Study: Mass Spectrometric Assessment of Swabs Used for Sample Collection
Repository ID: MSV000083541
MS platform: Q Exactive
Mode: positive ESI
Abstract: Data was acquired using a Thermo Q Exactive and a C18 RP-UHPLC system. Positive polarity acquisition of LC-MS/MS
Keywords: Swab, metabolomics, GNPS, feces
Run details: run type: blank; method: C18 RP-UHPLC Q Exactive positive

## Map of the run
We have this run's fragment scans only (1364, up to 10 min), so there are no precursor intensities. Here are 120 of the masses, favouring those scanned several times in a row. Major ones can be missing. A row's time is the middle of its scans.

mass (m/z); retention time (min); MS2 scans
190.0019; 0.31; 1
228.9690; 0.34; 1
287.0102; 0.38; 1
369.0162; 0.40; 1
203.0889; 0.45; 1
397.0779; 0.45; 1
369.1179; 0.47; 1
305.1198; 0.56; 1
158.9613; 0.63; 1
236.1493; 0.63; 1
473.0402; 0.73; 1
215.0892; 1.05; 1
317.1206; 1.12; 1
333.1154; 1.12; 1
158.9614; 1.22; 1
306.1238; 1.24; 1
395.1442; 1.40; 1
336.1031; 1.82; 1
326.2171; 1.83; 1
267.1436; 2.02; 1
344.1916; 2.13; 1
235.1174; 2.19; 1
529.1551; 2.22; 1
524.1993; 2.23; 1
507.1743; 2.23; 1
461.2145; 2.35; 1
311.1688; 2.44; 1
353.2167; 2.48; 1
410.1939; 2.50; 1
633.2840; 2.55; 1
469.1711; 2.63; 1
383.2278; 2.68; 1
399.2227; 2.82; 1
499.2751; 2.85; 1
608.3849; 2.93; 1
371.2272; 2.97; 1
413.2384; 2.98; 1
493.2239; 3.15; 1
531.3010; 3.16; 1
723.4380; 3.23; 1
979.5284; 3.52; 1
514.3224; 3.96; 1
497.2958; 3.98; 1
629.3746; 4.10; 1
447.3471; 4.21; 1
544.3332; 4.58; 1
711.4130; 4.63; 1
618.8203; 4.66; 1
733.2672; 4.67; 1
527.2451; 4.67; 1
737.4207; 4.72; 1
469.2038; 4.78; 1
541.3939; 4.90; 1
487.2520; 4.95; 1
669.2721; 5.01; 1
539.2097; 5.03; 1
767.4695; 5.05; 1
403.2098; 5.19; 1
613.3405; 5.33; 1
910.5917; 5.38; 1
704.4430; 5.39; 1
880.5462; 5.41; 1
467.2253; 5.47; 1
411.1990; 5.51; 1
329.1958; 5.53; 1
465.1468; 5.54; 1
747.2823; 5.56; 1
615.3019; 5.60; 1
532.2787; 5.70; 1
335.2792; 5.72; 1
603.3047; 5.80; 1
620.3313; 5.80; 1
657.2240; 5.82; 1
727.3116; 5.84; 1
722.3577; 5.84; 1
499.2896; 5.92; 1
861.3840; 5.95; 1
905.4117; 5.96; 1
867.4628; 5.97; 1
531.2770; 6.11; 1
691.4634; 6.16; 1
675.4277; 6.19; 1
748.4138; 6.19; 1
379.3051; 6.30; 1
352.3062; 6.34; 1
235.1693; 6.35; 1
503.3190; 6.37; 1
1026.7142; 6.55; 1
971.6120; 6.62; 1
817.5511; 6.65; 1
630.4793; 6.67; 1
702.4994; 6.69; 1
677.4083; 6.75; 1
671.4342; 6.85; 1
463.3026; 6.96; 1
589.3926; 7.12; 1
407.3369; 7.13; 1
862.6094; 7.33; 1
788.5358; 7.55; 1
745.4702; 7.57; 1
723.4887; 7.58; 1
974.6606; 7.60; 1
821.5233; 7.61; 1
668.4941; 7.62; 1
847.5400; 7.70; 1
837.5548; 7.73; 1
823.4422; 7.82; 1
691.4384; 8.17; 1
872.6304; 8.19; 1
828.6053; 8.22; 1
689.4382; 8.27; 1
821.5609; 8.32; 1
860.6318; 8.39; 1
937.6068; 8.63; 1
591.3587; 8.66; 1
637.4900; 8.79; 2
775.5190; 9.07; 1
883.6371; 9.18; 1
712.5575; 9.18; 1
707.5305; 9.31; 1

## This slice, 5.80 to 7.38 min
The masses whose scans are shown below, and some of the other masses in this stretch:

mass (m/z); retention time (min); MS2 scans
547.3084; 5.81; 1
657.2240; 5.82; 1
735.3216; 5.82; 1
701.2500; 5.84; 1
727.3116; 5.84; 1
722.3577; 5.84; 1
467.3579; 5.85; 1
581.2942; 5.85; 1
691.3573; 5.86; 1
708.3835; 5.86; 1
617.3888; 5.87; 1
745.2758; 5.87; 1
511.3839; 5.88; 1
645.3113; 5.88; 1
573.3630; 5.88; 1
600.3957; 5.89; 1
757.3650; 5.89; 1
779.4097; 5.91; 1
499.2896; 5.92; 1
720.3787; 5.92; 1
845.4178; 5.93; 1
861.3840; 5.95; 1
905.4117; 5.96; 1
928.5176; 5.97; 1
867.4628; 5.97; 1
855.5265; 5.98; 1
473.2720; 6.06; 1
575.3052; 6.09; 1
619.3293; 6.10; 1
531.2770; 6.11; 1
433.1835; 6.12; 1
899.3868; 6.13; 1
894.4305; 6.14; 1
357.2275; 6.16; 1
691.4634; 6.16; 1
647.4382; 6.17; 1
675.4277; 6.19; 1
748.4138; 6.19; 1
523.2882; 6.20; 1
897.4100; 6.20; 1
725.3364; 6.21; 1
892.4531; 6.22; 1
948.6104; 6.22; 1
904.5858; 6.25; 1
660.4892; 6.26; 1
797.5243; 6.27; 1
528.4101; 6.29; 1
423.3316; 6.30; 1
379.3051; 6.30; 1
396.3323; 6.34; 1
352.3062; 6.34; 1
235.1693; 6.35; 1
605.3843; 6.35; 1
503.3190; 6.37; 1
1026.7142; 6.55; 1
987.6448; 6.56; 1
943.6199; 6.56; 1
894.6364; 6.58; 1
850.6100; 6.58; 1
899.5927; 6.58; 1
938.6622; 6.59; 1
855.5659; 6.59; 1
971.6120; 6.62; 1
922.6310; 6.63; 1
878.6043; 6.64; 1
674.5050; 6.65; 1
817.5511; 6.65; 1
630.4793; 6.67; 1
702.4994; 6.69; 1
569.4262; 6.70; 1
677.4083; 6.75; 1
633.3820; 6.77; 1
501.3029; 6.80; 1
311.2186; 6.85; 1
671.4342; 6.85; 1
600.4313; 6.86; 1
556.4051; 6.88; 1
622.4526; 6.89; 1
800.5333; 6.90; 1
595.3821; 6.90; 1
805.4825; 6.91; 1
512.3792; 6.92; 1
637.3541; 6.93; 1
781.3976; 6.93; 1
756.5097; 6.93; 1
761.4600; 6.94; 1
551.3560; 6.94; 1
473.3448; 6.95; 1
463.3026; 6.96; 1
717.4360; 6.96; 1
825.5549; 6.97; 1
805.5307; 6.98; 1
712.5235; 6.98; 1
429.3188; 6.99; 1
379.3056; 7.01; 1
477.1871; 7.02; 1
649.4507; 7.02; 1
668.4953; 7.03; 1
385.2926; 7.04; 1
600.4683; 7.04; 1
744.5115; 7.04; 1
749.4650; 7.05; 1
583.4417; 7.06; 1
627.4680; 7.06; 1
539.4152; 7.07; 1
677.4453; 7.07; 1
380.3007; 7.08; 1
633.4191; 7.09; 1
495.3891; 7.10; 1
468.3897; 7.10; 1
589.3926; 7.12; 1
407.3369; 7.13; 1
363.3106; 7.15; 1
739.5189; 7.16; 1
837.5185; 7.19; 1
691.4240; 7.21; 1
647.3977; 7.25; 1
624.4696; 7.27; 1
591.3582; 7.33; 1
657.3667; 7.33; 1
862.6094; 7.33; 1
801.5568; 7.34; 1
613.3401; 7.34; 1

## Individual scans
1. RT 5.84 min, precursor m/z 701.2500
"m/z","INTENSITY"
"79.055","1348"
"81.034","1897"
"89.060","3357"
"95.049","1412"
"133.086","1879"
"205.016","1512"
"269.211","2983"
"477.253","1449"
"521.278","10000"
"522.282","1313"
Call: Fragments with one fitting formula: 95.049 C6H7O+, 89.060 C4H9O2+, 81.034 C5H5O+, 79.055 C6H7+. Often a marker: 89.060 (polyethylene glycol unit); isomers are possible. Ranked ion formulas (unconfirmed): C36H42N2NaO9S+ 0.13.

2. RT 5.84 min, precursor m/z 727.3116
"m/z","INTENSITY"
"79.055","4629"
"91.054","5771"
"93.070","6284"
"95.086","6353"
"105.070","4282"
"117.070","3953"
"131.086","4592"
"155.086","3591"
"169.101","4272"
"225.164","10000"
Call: Ranked ion formulas (unconfirmed): C42H47O11+ 0.58; C30H51N2O18+ 0.10. Top candidate: [M+H]+ of C42H46O11. Under C42H47O11+: peaks explained: 225.164 C17H21+, 169.101 C13H13+, 155.086 C12H11+, 131.086 C10H11+, 117.070 C9H9+, 105.070 C8H9+, 95.086 C7H11+, 93.070 C7H9+, 91.054 C7H7+, 79.055 C6H7+.

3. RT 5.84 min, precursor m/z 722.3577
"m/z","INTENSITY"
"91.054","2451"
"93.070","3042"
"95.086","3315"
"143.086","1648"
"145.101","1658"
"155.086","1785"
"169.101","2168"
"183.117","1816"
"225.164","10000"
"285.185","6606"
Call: Fragments with one fitting formula: 169.101 C13H13+, 155.086 C12H11+, 145.101 C11H13+, 143.086 C11H11+, 95.086 C7H11+, 93.070 C7H9+, 91.054 C7H7+. Often a marker: 91.054 (benzyl or tropylium); isomers are possible. Ranked ion formulas (unconfirmed): C33H56NO16+ 0.41.

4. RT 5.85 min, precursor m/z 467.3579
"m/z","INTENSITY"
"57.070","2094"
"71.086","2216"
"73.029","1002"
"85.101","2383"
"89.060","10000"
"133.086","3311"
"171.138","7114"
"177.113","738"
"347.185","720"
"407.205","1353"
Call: Tentatively CCCCCCCCCCOCCOCCOCCOCCOCCOCCOCCO or a related isomer (C24H50O8, [M+H]+). Class: Organooxygen compounds.
Peaks:
  171.138 C10H19O2+
  89.060 C4H9O2+
  85.101 C6H13+
  73.029 C3H5O2+
  71.086 C5H11+
  57.070 C4H9+
Possible structures for C24H50O8 [M+H]+ (probability):
  CCCCCCCCCCOCCOCCOCCOCCOCCOCCOCCO: 34%
  none of these: 66%

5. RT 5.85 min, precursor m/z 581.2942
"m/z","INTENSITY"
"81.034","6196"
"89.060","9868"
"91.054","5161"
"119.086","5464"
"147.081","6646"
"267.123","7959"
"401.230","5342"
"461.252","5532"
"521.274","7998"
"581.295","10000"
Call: Ion formula probably C28H46NaO11+. Another ion of the same compound would help confirm this.
Peaks:
  581.295 precursor
  521.274 C26H42NaO9+ loss of C2H4O2
  461.252 C24H38NaO7+
  401.230 C22H34NaO5+
  267.123 C14H19O5+
  147.081 C10H11O+
  119.086 C9H11+
  91.054 C7H7+
  89.060 C4H9O2+
  81.034 C5H5O+

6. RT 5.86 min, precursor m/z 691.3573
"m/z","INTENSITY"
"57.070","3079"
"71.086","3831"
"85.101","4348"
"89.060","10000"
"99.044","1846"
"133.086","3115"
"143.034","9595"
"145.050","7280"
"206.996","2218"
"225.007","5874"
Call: Fragments with one fitting formula: 145.050 C6H9O4+, 143.034 C6H7O4+, 99.044 C5H7O2+, 89.060 C4H9O2+, 85.101 C6H13+, 71.086 C5H11+, 57.070 C4H9+. Often a marker: 89.060 (polyethylene glycol unit); isomers are possible.

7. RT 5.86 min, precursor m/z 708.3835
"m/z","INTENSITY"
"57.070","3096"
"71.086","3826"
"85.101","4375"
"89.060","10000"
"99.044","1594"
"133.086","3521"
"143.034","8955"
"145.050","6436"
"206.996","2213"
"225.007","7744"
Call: Fragments with one fitting formula: 145.050 C6H9O4+, 143.034 C6H7O4+, 99.044 C5H7O2+, 89.060 C4H9O2+, 85.101 C6H13+, 71.086 C5H11+, 57.070 C4H9+. Often a marker: 89.060 (polyethylene glycol unit); isomers are possible.

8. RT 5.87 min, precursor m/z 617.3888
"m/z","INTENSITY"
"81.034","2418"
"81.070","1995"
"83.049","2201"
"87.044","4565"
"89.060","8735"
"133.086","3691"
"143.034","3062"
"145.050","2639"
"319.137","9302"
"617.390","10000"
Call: Fragments with one fitting formula: 145.050 C6H9O4+, 143.034 C6H7O4+, 89.060 C4H9O2+, 87.044 C4H7O2+, 83.049 C5H7O+, 81.070 C6H9+, 81.034 C5H5O+. Often a marker: 89.060 (polyethylene glycol unit); isomers are possible.

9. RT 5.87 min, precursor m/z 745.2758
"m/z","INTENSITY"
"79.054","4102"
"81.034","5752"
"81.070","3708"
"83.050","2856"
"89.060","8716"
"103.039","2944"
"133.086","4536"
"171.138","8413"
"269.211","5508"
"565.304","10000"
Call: Fragments with one fitting formula: 171.138 C10H19O2+, 103.039 C4H7O3+, 89.060 C4H9O2+, 83.050 C5H7O+, 81.070 C6H9+, 81.034 C5H5O+, 79.054 C6H7+. Often a marker: 89.060 (polyethylene glycol unit); isomers are possible.

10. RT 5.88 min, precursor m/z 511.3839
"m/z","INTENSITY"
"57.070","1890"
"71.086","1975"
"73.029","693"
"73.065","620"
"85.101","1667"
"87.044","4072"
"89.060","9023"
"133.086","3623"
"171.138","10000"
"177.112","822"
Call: Tentatively CCCCCCCCCCOCCOCCOCCOCCOCCOCCOCCOCCO or a related isomer (C26H54O9, [M+H]+). Class: Organooxygen compounds.
Peaks:
  171.138 C10H19O2+
  89.060 C4H9O2+
  87.044 C4H7O2+
  85.101 C6H13+
  73.065 C4H9O+
  73.029 C3H5O2+
  71.086 C5H11+
  57.070 C4H9+
Possible structures for C26H54O9 [M+H]+ (probability):
  CCCCCCCCCCOCCOCCOCCOCCOCCOCCOCCOCCO: 39%
  none of these: 61%

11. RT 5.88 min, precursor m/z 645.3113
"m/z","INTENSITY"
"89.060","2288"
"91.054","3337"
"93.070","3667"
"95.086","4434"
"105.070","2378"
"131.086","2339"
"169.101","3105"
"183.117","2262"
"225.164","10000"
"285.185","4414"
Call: Ion formula probably C31H49O14+.
Peaks:
  285.185 C19H25O2+
  225.164 C17H21+
  183.117 C14H15+
  169.101 C13H13+
  131.086 C10H11+
  105.070 C8H9+
  95.086 C7H11+
  93.070 C7H9+
  91.054 C7H7+
  89.060 C4H9O2+

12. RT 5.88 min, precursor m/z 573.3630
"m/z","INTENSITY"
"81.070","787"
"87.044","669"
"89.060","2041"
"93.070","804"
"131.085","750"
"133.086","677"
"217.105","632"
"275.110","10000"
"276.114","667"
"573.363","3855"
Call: Fragments with one fitting formula: 131.085 C10H11+, 93.070 C7H9+, 89.060 C4H9O2+, 87.044 C4H7O2+, 81.070 C6H9+. Often a marker: 89.060 (polyethylene glycol unit); isomers are possible.

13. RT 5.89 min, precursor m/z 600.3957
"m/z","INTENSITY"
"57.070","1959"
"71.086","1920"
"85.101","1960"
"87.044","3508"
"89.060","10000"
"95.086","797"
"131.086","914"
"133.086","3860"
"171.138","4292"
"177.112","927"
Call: Ion C28H58NO12+, likely [M+NH4]+ of C28H54O12; structure open.
Peaks:
  171.138 C10H19O2+
  131.086 C10H11+
  95.086 C7H11+
  89.060 C4H9O2+
  87.044 C4H7O2+
  85.101 C6H13+
  71.086 C5H11+
  57.070 C4H9+
Possible structures for C28H54O12 [M+NH4]+ (probability):
  CCCCCCCC(=O)OCCOCCOCCOCCOCCOCCOCCOCCOCCOC(C)=O: 10%
  CCCCCCCC(=O)OCCOCCOCCOCCOCCOCCOCCOCCOCCC(=O)OC: 9%
  CCCCC(CC)C(=O)OCCOCCOCCOCCOCCOCCOCCOCCOCCOC(C)=O: 5%
  none of these: 76%

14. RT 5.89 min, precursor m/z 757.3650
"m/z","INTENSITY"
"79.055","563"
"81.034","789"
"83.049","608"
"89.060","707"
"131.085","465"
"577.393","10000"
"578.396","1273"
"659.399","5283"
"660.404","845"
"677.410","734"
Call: Fragments with one fitting formula: 89.060 C4H9O2+, 83.049 C5H7O+, 81.034 C5H5O+, 79.055 C6H7+.

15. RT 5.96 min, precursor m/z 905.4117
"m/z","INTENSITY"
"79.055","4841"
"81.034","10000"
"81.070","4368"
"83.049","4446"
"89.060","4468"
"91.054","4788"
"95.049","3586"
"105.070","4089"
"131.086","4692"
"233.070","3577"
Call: Fragments with one fitting formula: 131.086 C10H11+, 105.070 C8H9+, 95.049 C6H7O+, 91.054 C7H7+, 89.060 C4H9O2+, 83.049 C5H7O+, 81.070 C6H9+, 81.034 C5H5O+, 79.055 C6H7+. Often a marker: 91.054 (benzyl or tropylium), 89.060 (polyethylene glycol unit); isomers are possible.

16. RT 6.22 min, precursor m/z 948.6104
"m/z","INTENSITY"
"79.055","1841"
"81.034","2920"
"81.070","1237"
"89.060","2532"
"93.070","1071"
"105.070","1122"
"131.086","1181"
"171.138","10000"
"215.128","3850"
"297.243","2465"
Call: Fragments with one fitting formula: 171.138 C10H19O2+, 131.086 C10H11+, 105.070 C8H9+, 93.070 C7H9+, 89.060 C4H9O2+, 81.070 C6H9+, 81.034 C5H5O+, 79.055 C6H7+. Often a marker: 89.060 (polyethylene glycol unit); isomers are possible.

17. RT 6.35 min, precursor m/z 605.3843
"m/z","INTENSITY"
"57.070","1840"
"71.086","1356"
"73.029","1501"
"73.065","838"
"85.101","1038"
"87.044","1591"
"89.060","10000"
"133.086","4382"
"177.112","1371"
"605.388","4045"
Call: Fragments with one fitting formula: 89.060 C4H9O2+, 87.044 C4H7O2+, 85.101 C6H13+, 73.065 C4H9O+, 73.029 C3H5O2+, 71.086 C5H11+, 57.070 C4H9+. Often a marker: 89.060 (polyethylene glycol unit); isomers are possible.

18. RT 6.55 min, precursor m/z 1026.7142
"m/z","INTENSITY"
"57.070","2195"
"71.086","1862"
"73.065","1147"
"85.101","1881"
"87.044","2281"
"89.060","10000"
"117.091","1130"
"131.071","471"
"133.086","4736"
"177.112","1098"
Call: Ion formula probably C49H104NO20+.
Peaks:
  131.071 C6H11O3+
  117.091 C6H13O2+
  89.060 C4H9O2+
  87.044 C4H7O2+
  85.101 C6H13+
  73.065 C4H9O+
  71.086 C5H11+
  57.070 C4H9+
Possible structures for C49H100O20 [M+NH4]+ (probability):
  CCCCCCCCCCCOCCOCCOCCOCCOCCOCCOCCOCCOCCOCCOCCOCCOCCOCCOCCOCCOCCOCCOCCO: 45%
  none of these: 55%

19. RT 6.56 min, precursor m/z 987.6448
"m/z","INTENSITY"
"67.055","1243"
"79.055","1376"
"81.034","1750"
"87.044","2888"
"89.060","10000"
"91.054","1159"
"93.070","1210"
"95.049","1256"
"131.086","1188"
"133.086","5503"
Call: Tentatively CCCCCCCCCCCOCCOCCOCCOCCOCCOCCOCCOCCOCCOCCOCCOCCOCCOCCOCCOCCOCCOCCO or a related isomer (C47H96O19, [M+Na]+). Another ion of the same compound would help confirm this.
Peaks:
  131.086 C10H11+
  95.049 C6H7O+
  93.070 C7H9+
  91.054 C7H7+
  89.060 C4H9O2+
  87.044 C4H7O2+
  81.034 C5H5O+
  79.055 C6H7+
  67.055 C5H7+

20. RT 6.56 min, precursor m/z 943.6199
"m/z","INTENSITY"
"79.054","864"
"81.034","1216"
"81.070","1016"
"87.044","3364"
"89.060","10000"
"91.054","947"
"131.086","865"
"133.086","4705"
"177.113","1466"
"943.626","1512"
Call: Ion C45H92NaO18+, likely [M+Na]+ of C45H92O18; structure open. Class: Organooxygen compounds. Another ion of the same compound would help confirm this.
Peaks:
  943.626 precursor
  131.086 C10H11+
  91.054 C7H7+
  89.060 C4H9O2+
  87.044 C4H7O2+
  81.070 C6H9+
  81.034 C5H5O+
  79.054 C6H7+

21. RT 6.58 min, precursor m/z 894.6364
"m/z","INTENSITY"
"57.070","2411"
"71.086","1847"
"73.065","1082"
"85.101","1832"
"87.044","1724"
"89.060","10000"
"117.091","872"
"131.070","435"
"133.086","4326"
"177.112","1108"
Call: Tentatively CCCCCCCCCCCOCCOCCOCCOCCOCCOCCOCCOCCOCCOCCOCCOCCOCCOCCOCCOCCO or a related isomer (C43H88O17, [M+NH4]+).
Peaks:
  131.070 C6H11O3+
  117.091 C6H13O2+
  89.060 C4H9O2+
  87.044 C4H7O2+
  85.101 C6H13+
  73.065 C4H9O+
  71.086 C5H11+
  57.070 C4H9+

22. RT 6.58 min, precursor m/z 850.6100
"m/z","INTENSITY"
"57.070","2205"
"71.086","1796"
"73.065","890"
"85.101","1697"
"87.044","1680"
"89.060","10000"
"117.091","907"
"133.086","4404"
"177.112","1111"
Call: Tentatively CCCCCCCCCCCOCCOCCOCCOCCOCCOCCOCCOCCOCCOCCOCCOCCOCCOCCOCCO or a related isomer (C41H84O16, [M+NH4]+). Class: Organooxygen compounds.
Peaks:
  117.091 C6H13O2+
  89.060 C4H9O2+
  87.044 C4H7O2+
  85.101 C6H13+
  73.065 C4H9O+
  71.086 C5H11+
  57.070 C4H9+
Possible structures for C41H84O16 [M+NH4]+ (probability):
  CCCCCCCCCCCOCCOCCOCCOCCOCCOCCOCCOCCOCCOCCOCCOCCOCCOCCOCCO: 40%
  none of these: 60%

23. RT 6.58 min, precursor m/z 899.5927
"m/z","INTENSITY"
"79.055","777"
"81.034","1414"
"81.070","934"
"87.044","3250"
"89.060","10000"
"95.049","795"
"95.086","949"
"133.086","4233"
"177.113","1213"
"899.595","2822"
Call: Comes out with scan 21, and the two masses fit one molecule, C43H88O17, as [M+NH4]+ there and [M+Na]+ here. Tentatively CCCCCCCCCCCOCCOCCOCCOCCOCCOCCOCCOCCOCCOCCOCCOCCOCCOCCOCCOCCO or a related isomer (C43H88O17, [M+Na]+). Class: Organooxygen compounds. Another ion of the same compound would help confirm this.
Peaks:
  899.595 precursor
  95.086 C7H11+
  95.049 C6H7O+
  89.060 C4H9O2+
  87.044 C4H7O2+
  81.070 C6H9+
  81.034 C5H5O+
  79.055 C6H7+

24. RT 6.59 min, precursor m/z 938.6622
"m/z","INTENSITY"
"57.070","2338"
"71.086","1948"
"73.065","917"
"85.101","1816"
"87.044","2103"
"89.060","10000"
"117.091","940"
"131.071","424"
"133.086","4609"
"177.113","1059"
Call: Appears at about the same time as scan 20, and the two masses fit one molecule, C45H92O18, as [M+Na]+ there and [M+NH4]+ here. Tentatively CCCCCCCCCCCOCCOCCOCCOCCOCCOCCOCCOCCOCCOCCOCCOCCOCCOCCOCCOCCOCCO or a related isomer (C45H92O18, [M+NH4]+). Class: Organooxygen compounds.
Peaks:
  131.071 C6H11O3+
  117.091 C6H13O2+
  89.060 C4H9O2+
  87.044 C4H7O2+
  85.101 C6H13+
  73.065 C4H9O+
  71.086 C5H11+
  57.070 C4H9+

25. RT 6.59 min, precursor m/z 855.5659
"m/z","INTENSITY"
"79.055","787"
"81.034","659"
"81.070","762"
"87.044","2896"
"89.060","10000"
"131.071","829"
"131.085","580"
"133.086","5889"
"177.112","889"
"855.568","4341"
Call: Comes out with scan 22, and together they fit one molecule, C41H84O16, as [M+NH4]+ there and [M+Na]+ here. So this ion is probably C41H84NaO16+.
Peaks:
  855.568 precursor
  131.085 C10H11+
  131.071 C6H11O3+
  89.060 C4H9O2+
  87.044 C4H7O2+
  81.070 C6H9+
  81.034 C5H5O+
  79.055 C6H7+

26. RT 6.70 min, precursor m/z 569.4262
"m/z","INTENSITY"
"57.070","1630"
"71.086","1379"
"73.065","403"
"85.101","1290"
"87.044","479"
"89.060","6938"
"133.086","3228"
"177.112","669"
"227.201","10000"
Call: Ion formula C29H61O10+; adduct and structure open. Class: Organooxygen compounds.
Peaks:
  227.201 C14H27O2+
  89.060 C4H9O2+
  87.044 C4H7O2+
  85.101 C6H13+
  73.065 C4H9O+
  71.086 C5H11+
  57.070 C4H9+

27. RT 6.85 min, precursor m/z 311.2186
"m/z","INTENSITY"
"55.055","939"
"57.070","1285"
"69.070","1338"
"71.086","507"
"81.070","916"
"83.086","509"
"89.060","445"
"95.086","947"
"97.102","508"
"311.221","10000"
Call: Ion formula probably C16H32NaO4+.
Peaks:
  311.221 precursor
  97.102 C7H13+
  95.086 C7H11+
  83.086 C6H11+
  81.070 C6H9+
  71.086 C5H11+
  69.070 C5H9+
  57.070 C4H9+
  55.055 C4H7+

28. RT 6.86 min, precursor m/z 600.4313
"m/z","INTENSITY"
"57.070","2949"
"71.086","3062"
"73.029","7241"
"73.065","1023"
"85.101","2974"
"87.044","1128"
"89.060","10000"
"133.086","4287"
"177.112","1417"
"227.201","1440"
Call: Ion C29H62NO11+, likely [M+NH4]+ of C29H58O11; structure open.
Peaks:
  227.201 C14H27O2+
  89.060 C4H9O2+
  87.044 C4H7O2+
  85.101 C6H13+
  73.065 C4H9O+
  73.029 C3H5O2+
  71.086 C5H11+
  57.070 C4H9+

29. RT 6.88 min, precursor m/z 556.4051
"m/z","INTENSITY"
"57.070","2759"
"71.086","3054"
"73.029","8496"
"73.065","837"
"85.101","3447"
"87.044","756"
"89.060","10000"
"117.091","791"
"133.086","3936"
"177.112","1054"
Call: Ion C27H58NO10+, likely [M+NH4]+ of C27H54O10; structure open.
Peaks:
  117.091 C6H13O2+
  89.060 C4H9O2+
  87.044 C4H7O2+
  85.101 C6H13+
  73.065 C4H9O+
  73.029 C3H5O2+
  71.086 C5H11+
  57.070 C4H9+

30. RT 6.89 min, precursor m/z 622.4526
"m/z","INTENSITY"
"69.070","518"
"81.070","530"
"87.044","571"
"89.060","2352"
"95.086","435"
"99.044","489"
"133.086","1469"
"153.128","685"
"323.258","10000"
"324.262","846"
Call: Ion C32H64NO10+, likely [M+NH4]+ of C32H60O10; structure open. Class: Fatty Acyls.
Peaks:
  323.258 C20H35O3+
  153.128 C10H17O+
  99.044 C5H7O2+
  95.086 C7H11+
  89.060 C4H9O2+
  87.044 C4H7O2+
  81.070 C6H9+
  69.070 C5H9+

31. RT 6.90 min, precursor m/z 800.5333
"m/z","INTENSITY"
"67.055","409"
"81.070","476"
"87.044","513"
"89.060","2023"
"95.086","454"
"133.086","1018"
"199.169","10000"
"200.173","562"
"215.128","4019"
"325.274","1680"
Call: Ion C39H78NO15+, likely [M+NH4]+ of C39H74O15; structure open. Class: Fatty Acyls.
Peaks:
  325.274 C20H37O3+
  215.128 C11H19O4+
  199.169 C12H23O2+
  95.086 C7H11+
  89.060 C4H9O2+
  87.044 C4H7O2+
  81.070 C6H9+
  67.055 C5H7+
Possible structures for C39H74O15 [M+NH4]+ (probability):
  CCCCCCCCCC(=O)OCCOCCOCCOCCOCCOCCOCCOCCOCCOCCOC(=O)CCCCCCCC(=O)O (in silico): 10%
  none of these: 90%

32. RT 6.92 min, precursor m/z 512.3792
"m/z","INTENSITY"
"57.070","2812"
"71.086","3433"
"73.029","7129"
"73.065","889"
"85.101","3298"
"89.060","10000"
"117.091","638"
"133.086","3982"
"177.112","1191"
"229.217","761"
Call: Ion C25H54NO9+, likely [M+NH4]+ of C25H50O9; structure open. Class: Carboxylic acids and derivatives.
Peaks:
  229.217 C14H29O2+
  117.091 C6H13O2+
  89.060 C4H9O2+
  85.101 C6H13+
  73.065 C4H9O+
  73.029 C3H5O2+
  71.086 C5H11+
  57.070 C4H9+
Possible structures for C25H50O9 [M+NH4]+ (probability):
  CCCCCCCCCCOCCOCCOCCOCCOCCOCCOCCOC=O (in silico): 16%
  none of these: 84%

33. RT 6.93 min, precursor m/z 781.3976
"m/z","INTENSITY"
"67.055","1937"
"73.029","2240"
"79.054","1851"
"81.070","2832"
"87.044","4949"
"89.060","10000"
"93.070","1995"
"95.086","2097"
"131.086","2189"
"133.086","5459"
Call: Fragments with one fitting formula: 131.086 C10H11+, 95.086 C7H11+, 93.070 C7H9+, 89.060 C4H9O2+, 87.044 C4H7O2+, 81.070 C6H9+, 79.054 C6H7+, 73.029 C3H5O2+, 67.055 C5H7+. Often a marker: 89.060 (polyethylene glycol unit); isomers are possible.

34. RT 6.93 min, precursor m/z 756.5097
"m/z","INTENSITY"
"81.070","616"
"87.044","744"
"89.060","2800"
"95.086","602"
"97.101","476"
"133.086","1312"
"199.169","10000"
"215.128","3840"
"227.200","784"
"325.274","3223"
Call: Ion C37H74NO14+, likely [M+NH4]+ of C37H70O14; structure open.
Peaks:
  325.274 C20H37O3+
  227.200 C14H27O2+
  215.128 C11H19O4+
  199.169 C12H23O2+
  97.101 C7H13+
  95.086 C7H11+
  89.060 C4H9O2+
  87.044 C4H7O2+
  81.070 C6H9+

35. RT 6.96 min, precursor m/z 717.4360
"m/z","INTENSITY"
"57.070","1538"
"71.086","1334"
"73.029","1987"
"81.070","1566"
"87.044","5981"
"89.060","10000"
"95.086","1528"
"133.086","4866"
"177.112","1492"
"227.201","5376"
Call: Fragments with one fitting formula: 95.086 C7H11+, 89.060 C4H9O2+, 87.044 C4H7O2+, 81.070 C6H9+, 73.029 C3H5O2+, 71.086 C5H11+, 57.070 C4H9+. Often a marker: 89.060 (polyethylene glycol unit); isomers are possible.

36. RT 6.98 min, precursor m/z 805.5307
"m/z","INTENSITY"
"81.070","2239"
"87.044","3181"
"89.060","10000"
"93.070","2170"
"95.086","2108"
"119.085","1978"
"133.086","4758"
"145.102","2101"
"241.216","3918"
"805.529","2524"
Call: Level 4: C42H76O14 | [M+H]+.
Peaks:
  805.529 precursor
  241.216 C15H29O2+
  145.102 C11H13+
  119.085 C9H11+
  95.086 C7H11+
  93.070 C7H9+
  89.060 C4H9O2+
  87.044 C4H7O2+
  81.070 C6H9+

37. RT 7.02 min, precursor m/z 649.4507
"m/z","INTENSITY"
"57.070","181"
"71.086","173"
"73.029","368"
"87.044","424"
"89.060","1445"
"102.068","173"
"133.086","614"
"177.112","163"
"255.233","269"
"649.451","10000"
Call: Ion C32H66NaO11+, likely [M+Na]+ of C32H66O11; structure open. Class: Organooxygen compounds. Another ion of the same compound would help confirm this.
Peaks:
  649.451 precursor
  255.233 C16H31O2+
  89.060 C4H9O2+
  87.044 C4H7O2+
  73.029 C3H5O2+
  71.086 C5H11+
  57.070 C4H9+

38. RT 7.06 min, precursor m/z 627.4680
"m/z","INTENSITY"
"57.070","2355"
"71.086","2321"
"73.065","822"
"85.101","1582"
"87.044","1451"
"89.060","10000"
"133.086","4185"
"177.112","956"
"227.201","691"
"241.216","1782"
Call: Comes out with scan 37, and together they fit one molecule, C32H66O11, as [M+Na]+ there and [M+H]+ here. Tentatively CCCCCCCCCCCCOCCOCCOCCOCCOCCOCCOCCOCCOCCOCCO or a related isomer (C32H66O11, [M+H]+). Class: Organooxygen compounds.
Peaks:
  241.216 C15H29O2+
  227.201 C14H27O2+
  89.060 C4H9O2+
  87.044 C4H7O2+
  85.101 C6H13+
  73.065 C4H9O+
  71.086 C5H11+
  57.070 C4H9+

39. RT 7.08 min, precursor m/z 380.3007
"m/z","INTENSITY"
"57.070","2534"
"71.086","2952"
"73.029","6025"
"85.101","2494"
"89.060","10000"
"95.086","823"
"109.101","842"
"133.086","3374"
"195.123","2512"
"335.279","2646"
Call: Ion C19H42NO6+, likely [M+NH4]+ of C19H38O6; structure open.
Peaks:
  335.279 C18H39O5+ loss of CH3NO
  195.123 C8H19O5+
  109.101 C8H13+
  95.086 C7H11+
  89.060 C4H9O2+
  85.101 C6H13+
  73.029 C3H5O2+
  71.086 C5H11+
  57.070 C4H9+

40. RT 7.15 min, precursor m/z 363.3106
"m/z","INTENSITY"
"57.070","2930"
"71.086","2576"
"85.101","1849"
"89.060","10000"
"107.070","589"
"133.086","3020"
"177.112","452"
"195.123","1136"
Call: Neutral formula C20H42O5 ([M+H]+); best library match 3,6,9,12-Tetraoxatetracosan-1-ol, SMILES CCCCCCCCCCCCOCCOCCOCCOCCO. The spectrum does not place double bonds or branches.
Peaks:
  195.123 C8H19O5+
  107.070 C4H11O3+
  85.101 C6H13+
  71.086 C5H11+
  57.070 C4H9+

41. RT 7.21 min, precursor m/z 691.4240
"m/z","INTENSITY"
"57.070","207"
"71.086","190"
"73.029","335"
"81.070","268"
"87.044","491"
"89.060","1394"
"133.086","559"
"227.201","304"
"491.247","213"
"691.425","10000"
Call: Ion C33H64NaO13+, likely [M+Na]+ of C33H64O13; structure open. Class: Carboxylic acids and derivatives. Another ion of the same compound would help confirm this.
Peaks:
  691.425 precursor
  491.247 C21H40NaO11+
  227.201 C14H27O2+
  89.060 C4H9O2+
  87.044 C4H7O2+
  81.070 C6H9+
  73.029 C3H5O2+
  71.086 C5H11+
  57.070 C4H9+

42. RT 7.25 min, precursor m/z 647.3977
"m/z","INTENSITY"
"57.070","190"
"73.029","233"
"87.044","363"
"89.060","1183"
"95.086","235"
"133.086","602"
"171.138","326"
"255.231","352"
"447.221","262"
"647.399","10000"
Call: Ion C31H60NaO12+, likely [M+Na]+ of C31H60O12; structure open. Class: Carboxylic acids and derivatives. Another ion of the same compound would help confirm this.
Peaks:
  647.399 precursor
  447.221 C19H36NaO10+
  255.231 C16H31O2+
  171.138 C10H19O2+
  95.086 C7H11+
  89.060 C4H9O2+
  87.044 C4H7O2+
  73.029 C3H5O2+
  57.070 C4H9+

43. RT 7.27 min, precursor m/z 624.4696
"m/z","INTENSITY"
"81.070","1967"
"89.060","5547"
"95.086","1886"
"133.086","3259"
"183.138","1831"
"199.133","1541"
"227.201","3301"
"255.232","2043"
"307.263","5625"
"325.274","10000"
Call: Ion C32H66NO10+, likely [M+NH4]+ of C32H62O10; structure open.
Peaks:
  325.274 C20H37O3+
  307.263 C20H35O2+
  255.232 C16H31O2+
  227.201 C14H27O2+
  199.133 C11H19O3+
  183.138 C11H19O2+
  95.086 C7H11+
  89.060 C4H9O2+
  81.070 C6H9+
Possible structures for C32H62O10 [M+NH4]+ (probability):
  CCCCCCC(O)CC=CCCCCCCCC(=O)OCCOCCOCCOCCOCCOCCOCCO (in silico): 10%
  none of these: 90%

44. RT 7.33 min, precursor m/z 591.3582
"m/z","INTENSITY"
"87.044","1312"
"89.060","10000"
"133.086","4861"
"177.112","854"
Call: [M+H]+, C26H54O14, O(CCOCCOCCOCCOCCO)CCOCCOCCOCCOCCOCCOCCOCCO, HO-PEG13-OH [level 2].
Peaks:
  89.060 C4H9O2+ (piece *CCOCCO)
  87.044 C4H7O2+

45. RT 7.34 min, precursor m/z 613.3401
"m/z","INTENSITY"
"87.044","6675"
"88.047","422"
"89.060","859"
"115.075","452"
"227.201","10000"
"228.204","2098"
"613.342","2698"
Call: Appears at about the same time as scan 44, and together they fit one molecule, C26H54O14, as [M+H]+ there and [M+Na]+ here. Best structure, with high confidence: HO-PEG13-OH, OCCOCCOCCOCCOCCOCCOCCOCCOCCOCCOCCOCCOCCO (C26H54O14, [M+Na]+). Class: Organooxygen compounds. Another ion of the same compound would help confirm this.
Peaks:
  613.342 precursor
  227.201 C14H27O2+
  115.075 C6H11O2+
  89.060 C4H9O2+ (piece *CCOCCO)
  87.044 C4H7O2+

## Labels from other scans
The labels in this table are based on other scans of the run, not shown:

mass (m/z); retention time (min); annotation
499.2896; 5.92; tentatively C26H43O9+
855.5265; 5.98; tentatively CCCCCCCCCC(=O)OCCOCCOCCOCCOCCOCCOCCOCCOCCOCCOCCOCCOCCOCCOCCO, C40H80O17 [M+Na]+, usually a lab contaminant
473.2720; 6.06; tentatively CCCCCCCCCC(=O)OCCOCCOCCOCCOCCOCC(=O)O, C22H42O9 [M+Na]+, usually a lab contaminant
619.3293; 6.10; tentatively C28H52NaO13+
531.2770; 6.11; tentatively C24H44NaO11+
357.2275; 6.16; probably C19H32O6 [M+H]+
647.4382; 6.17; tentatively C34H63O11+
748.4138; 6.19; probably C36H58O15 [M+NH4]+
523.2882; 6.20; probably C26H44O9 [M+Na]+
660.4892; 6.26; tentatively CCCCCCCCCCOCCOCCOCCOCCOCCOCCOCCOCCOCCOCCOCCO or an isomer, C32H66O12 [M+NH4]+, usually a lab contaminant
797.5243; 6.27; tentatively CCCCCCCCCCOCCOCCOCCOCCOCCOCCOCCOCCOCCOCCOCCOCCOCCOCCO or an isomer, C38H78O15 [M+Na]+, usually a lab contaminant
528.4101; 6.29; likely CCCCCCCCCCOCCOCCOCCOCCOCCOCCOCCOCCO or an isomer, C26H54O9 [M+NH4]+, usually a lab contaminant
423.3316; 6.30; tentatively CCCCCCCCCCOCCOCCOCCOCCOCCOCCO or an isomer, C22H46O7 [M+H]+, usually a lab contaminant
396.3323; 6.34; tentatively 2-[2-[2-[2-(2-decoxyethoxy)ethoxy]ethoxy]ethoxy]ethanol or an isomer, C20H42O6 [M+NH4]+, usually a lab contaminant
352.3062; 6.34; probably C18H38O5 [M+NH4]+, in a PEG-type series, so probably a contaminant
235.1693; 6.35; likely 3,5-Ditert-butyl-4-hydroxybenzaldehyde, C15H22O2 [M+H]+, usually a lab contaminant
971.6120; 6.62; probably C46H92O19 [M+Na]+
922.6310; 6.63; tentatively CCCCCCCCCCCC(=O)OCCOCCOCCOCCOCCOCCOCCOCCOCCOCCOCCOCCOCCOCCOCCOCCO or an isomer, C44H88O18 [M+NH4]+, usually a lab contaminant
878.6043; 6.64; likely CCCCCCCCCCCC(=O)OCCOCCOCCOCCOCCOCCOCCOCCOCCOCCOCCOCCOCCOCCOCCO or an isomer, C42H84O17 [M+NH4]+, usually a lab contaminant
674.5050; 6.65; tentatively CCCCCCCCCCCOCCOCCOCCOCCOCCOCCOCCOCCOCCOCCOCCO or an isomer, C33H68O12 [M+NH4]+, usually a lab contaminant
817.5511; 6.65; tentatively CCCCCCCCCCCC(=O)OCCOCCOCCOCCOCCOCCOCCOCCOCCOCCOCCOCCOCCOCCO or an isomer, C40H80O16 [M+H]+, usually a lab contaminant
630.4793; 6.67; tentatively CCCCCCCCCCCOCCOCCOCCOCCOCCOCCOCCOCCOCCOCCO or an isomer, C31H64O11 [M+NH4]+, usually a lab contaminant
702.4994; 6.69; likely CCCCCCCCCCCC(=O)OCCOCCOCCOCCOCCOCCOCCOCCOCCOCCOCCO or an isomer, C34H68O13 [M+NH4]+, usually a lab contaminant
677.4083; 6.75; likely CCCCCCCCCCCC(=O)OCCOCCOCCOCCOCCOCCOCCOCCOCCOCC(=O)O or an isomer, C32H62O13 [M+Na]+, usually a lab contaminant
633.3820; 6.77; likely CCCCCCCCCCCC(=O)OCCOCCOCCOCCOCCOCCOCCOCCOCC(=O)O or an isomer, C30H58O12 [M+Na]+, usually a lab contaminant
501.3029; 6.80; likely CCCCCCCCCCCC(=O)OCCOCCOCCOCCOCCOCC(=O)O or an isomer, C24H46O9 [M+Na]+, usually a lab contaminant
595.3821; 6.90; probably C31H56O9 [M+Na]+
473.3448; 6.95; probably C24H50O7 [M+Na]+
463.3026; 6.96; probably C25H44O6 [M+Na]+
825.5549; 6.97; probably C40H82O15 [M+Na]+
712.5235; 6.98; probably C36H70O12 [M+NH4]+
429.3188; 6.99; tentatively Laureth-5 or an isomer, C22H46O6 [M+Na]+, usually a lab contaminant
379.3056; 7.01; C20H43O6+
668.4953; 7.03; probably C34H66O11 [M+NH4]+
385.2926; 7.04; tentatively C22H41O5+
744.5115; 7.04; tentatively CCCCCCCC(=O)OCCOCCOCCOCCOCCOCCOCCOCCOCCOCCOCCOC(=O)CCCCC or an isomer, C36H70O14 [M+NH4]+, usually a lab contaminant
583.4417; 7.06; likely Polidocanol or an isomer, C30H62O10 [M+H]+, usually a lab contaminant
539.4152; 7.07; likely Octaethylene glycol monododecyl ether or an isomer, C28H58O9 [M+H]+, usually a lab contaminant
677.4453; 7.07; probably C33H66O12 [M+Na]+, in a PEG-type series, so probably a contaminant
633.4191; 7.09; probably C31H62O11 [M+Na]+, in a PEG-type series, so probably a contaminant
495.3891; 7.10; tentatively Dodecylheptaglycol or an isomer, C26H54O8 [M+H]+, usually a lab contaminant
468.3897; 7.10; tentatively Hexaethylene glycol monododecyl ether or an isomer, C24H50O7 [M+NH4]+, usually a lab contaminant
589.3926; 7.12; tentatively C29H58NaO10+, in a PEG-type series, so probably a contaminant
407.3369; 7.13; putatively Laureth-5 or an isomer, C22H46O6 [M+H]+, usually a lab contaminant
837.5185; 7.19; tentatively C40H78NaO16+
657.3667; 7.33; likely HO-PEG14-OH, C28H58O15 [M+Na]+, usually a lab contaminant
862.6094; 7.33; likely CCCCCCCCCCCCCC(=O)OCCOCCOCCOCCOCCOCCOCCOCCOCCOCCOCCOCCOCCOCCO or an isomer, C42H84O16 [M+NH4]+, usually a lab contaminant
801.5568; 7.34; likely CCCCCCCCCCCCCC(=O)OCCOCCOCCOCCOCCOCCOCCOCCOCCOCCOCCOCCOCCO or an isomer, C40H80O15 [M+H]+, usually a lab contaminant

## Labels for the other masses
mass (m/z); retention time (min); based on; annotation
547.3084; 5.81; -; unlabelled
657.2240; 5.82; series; probably an ethoxylated polymer, in a series 44.026 Da apart in neutral mass
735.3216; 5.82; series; probably an ethoxylated polymer, in a series 44.026 Da apart in neutral mass
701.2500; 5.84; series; probably an ethoxylated polymer, in a series 44.026 Da apart in neutral mass
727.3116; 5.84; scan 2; unlabelled
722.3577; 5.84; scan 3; unlabelled
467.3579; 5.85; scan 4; tentatively CCCCCCCCCCOCCOCCOCCOCCOCCOCCOCCO or an isomer, C24H50O8 [M+H]+, usually a lab contaminant
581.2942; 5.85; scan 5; tentatively C28H46NaO11+
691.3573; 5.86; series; probably an ethoxylated polymer, in a series 44.026 Da apart in neutral mass
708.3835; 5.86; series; probably an ethoxylated polymer, in a series 44.026 Da apart in neutral mass
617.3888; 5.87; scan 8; unlabelled
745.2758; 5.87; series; probably an ethoxylated polymer, in a series 44.026 Da apart in neutral mass
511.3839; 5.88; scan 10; tentatively CCCCCCCCCCOCCOCCOCCOCCOCCOCCOCCOCCO or an isomer, C26H54O9 [M+H]+, usually a lab contaminant
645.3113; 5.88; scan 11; tentatively C31H49O14+
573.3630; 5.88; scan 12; unlabelled
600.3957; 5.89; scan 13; probably C28H54O12 [M+NH4]+
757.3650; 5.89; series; probably an ethoxylated polymer, in a series 44.026 Da apart in neutral mass
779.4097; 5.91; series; probably an ethoxylated polymer, in a series 44.026 Da apart in neutral mass
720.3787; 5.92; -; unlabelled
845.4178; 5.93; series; probably an ethoxylated polymer, in a series 44.026 Da apart in neutral mass
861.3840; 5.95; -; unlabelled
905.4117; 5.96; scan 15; unlabelled
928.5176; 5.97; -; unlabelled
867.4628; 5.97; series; probably an ethoxylated polymer, in a series 44.026 Da apart in neutral mass
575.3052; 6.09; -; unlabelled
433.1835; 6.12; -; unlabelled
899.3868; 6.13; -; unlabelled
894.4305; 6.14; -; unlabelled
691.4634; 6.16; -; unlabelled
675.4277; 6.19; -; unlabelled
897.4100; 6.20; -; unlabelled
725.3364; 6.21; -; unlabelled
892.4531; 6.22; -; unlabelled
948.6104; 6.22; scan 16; unlabelled
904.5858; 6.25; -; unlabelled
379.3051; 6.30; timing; probably [M+H]+ of the molecule that gives 396.3323 (C20H42O6), usually a lab contaminant
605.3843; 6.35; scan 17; unlabelled
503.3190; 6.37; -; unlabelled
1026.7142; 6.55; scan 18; tentatively C49H104NO20+, in a PEG-type series, so probably a contaminant
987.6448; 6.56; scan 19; tentatively CCCCCCCCCCCOCCOCCOCCOCCOCCOCCOCCOCCOCCOCCOCCOCCOCCOCCOCCOCCOCCOCCO or an isomer, C47H96O19 [M+Na]+, usually a lab contaminant
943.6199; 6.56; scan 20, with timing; probably [M+Na]+ of the molecule that gives 938.6622 (C45H92O18), usually a lab contaminant
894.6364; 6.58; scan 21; tentatively CCCCCCCCCCCOCCOCCOCCOCCOCCOCCOCCOCCOCCOCCOCCOCCOCCOCCOCCOCCO or an isomer, C43H88O17 [M+NH4]+, usually a lab contaminant
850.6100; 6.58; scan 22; tentatively CCCCCCCCCCCOCCOCCOCCOCCOCCOCCOCCOCCOCCOCCOCCOCCOCCOCCOCCO or an isomer, C41H84O16 [M+NH4]+, usually a lab contaminant
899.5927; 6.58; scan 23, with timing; probably [M+Na]+ of the molecule that gives 894.6364 (C43H88O17), usually a lab contaminant
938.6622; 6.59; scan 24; tentatively CCCCCCCCCCCOCCOCCOCCOCCOCCOCCOCCOCCOCCOCCOCCOCCOCCOCCOCCOCCOCCO or an isomer, C45H92O18 [M+NH4]+, usually a lab contaminant
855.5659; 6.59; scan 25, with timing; probably [M+Na]+ of the molecule that gives 850.6100 (C41H84O16), usually a lab contaminant
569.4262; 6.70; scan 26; C29H61O10+
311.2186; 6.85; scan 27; tentatively C16H32NaO4+
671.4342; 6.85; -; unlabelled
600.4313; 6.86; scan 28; probably C29H58O11 [M+NH4]+, in a PEG-type series, so probably a contaminant
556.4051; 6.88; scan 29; probably C27H54O10 [M+NH4]+, in a PEG-type series, so probably a contaminant
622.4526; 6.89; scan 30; probably C32H60O10 [M+NH4]+
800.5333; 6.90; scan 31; probably C39H74O15 [M+NH4]+
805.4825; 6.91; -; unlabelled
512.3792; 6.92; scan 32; probably C25H50O9 [M+NH4]+, in a PEG-type series, so probably a contaminant
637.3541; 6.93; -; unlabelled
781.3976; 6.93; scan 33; unlabelled
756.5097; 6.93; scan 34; probably C37H70O14 [M+NH4]+
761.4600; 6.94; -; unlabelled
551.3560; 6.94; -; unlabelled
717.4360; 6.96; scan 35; unlabelled
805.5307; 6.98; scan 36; probably C42H76O14 [M+H]+, in a PEG-type series, so probably a contaminant
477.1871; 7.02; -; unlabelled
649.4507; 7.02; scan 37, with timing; probably [M+Na]+ of the molecule that gives 627.4680 (tentatively CCCCCCCCCCCCOCCOCCOCCOCCOCCOCCOCCOCCOCCOCCO or an isomer), usually a lab contaminant
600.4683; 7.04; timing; probably [M+NH4]+ of the molecule that gives 583.4417 (likely Polidocanol or an isomer), usually a lab contaminant
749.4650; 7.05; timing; probably [M+Na]+ of the molecule that gives 744.5115 (C36H70O14), usually a lab contaminant
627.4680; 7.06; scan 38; tentatively CCCCCCCCCCCCOCCOCCOCCOCCOCCOCCOCCOCCOCCOCCO or an isomer, C32H66O11 [M+H]+, usually a lab contaminant
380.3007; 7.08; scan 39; probably C19H38O6 [M+NH4]+, in a PEG-type series, so probably a contaminant
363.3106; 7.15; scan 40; putatively 3,6,9,12-Tetraoxatetracosan-1-ol or an isomer, C20H42O5 [M+H]+, usually a lab contaminant
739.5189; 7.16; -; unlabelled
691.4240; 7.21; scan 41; probably C33H64O13 [M+Na]+, in a PEG-type series, so probably a contaminant
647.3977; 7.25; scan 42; probably C31H60O12 [M+Na]+, in a PEG-type series, so probably a contaminant
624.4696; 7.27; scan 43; probably C32H62O10 [M+NH4]+
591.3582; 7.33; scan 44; putatively HO-PEG13-OH, C26H54O14 [M+H]+, usually a lab contaminant
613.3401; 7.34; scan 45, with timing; probably [M+Na]+ of the molecule that gives 591.3582 (putatively HO-PEG13-OH), usually a lab contaminant

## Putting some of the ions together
- At 6.34 min, 2 masses probably come from one molecule, tentatively 2-[2-[2-[2-(2-decoxyethoxy)ethoxy]ethoxy]ethoxy]ethanol or an isomer (C20H42O6), usually a lab contaminant: 396.3323 [M+NH4]+ and 379.3051 [M+H]+.
- At 6.58 min, 2 masses probably come from one molecule, tentatively CCCCCCCCCCCOCCOCCOCCOCCOCCOCCOCCOCCOCCOCCOCCOCCOCCOCCOCCOCCO or an isomer (C43H88O17), usually a lab contaminant: 894.6364 [M+NH4]+ and 899.5927 [M+Na]+.
- At 6.58 min, 2 masses probably come from one molecule, tentatively CCCCCCCCCCCOCCOCCOCCOCCOCCOCCOCCOCCOCCOCCOCCOCCOCCOCCOCCO or an isomer (C41H84O16), usually a lab contaminant: 850.6100 [M+NH4]+ and 855.5659 [M+Na]+.
- At 6.59 min, 2 masses probably come from one molecule, tentatively CCCCCCCCCCCOCCOCCOCCOCCOCCOCCOCCOCCOCCOCCOCCOCCOCCOCCOCCOCCOCCO or an isomer (C45H92O18), usually a lab contaminant: 938.6622 [M+NH4]+ and 943.6199 [M+Na]+.
- At 7.04 min, 2 masses probably come from one molecule, tentatively CCCCCCCC(=O)OCCOCCOCCOCCOCCOCCOCCOCCOCCOCCOCCOC(=O)CCCCC or an isomer (C36H70O14), usually a lab contaminant: 744.5115 [M+NH4]+ and 749.4650 [M+Na]+.
- At 7.06 min, 2 masses probably come from one molecule, likely Polidocanol or an isomer (C30H62O10), usually a lab contaminant: 583.4417 [M+H]+ and 600.4683 [M+NH4]+.
- At 7.06 min, 2 masses probably come from one molecule, tentatively CCCCCCCCCCCCOCCOCCOCCOCCOCCOCCOCCOCCOCCOCCO or an isomer (C32H66O11), usually a lab contaminant: 627.4680 [M+H]+ and 649.4507 [M+Na]+.
- At 7.33 min, 2 masses probably come from one molecule, putatively HO-PEG13-OH (C26H54O14), usually a lab contaminant: 591.3582 [M+H]+ and 613.3401 [M+Na]+.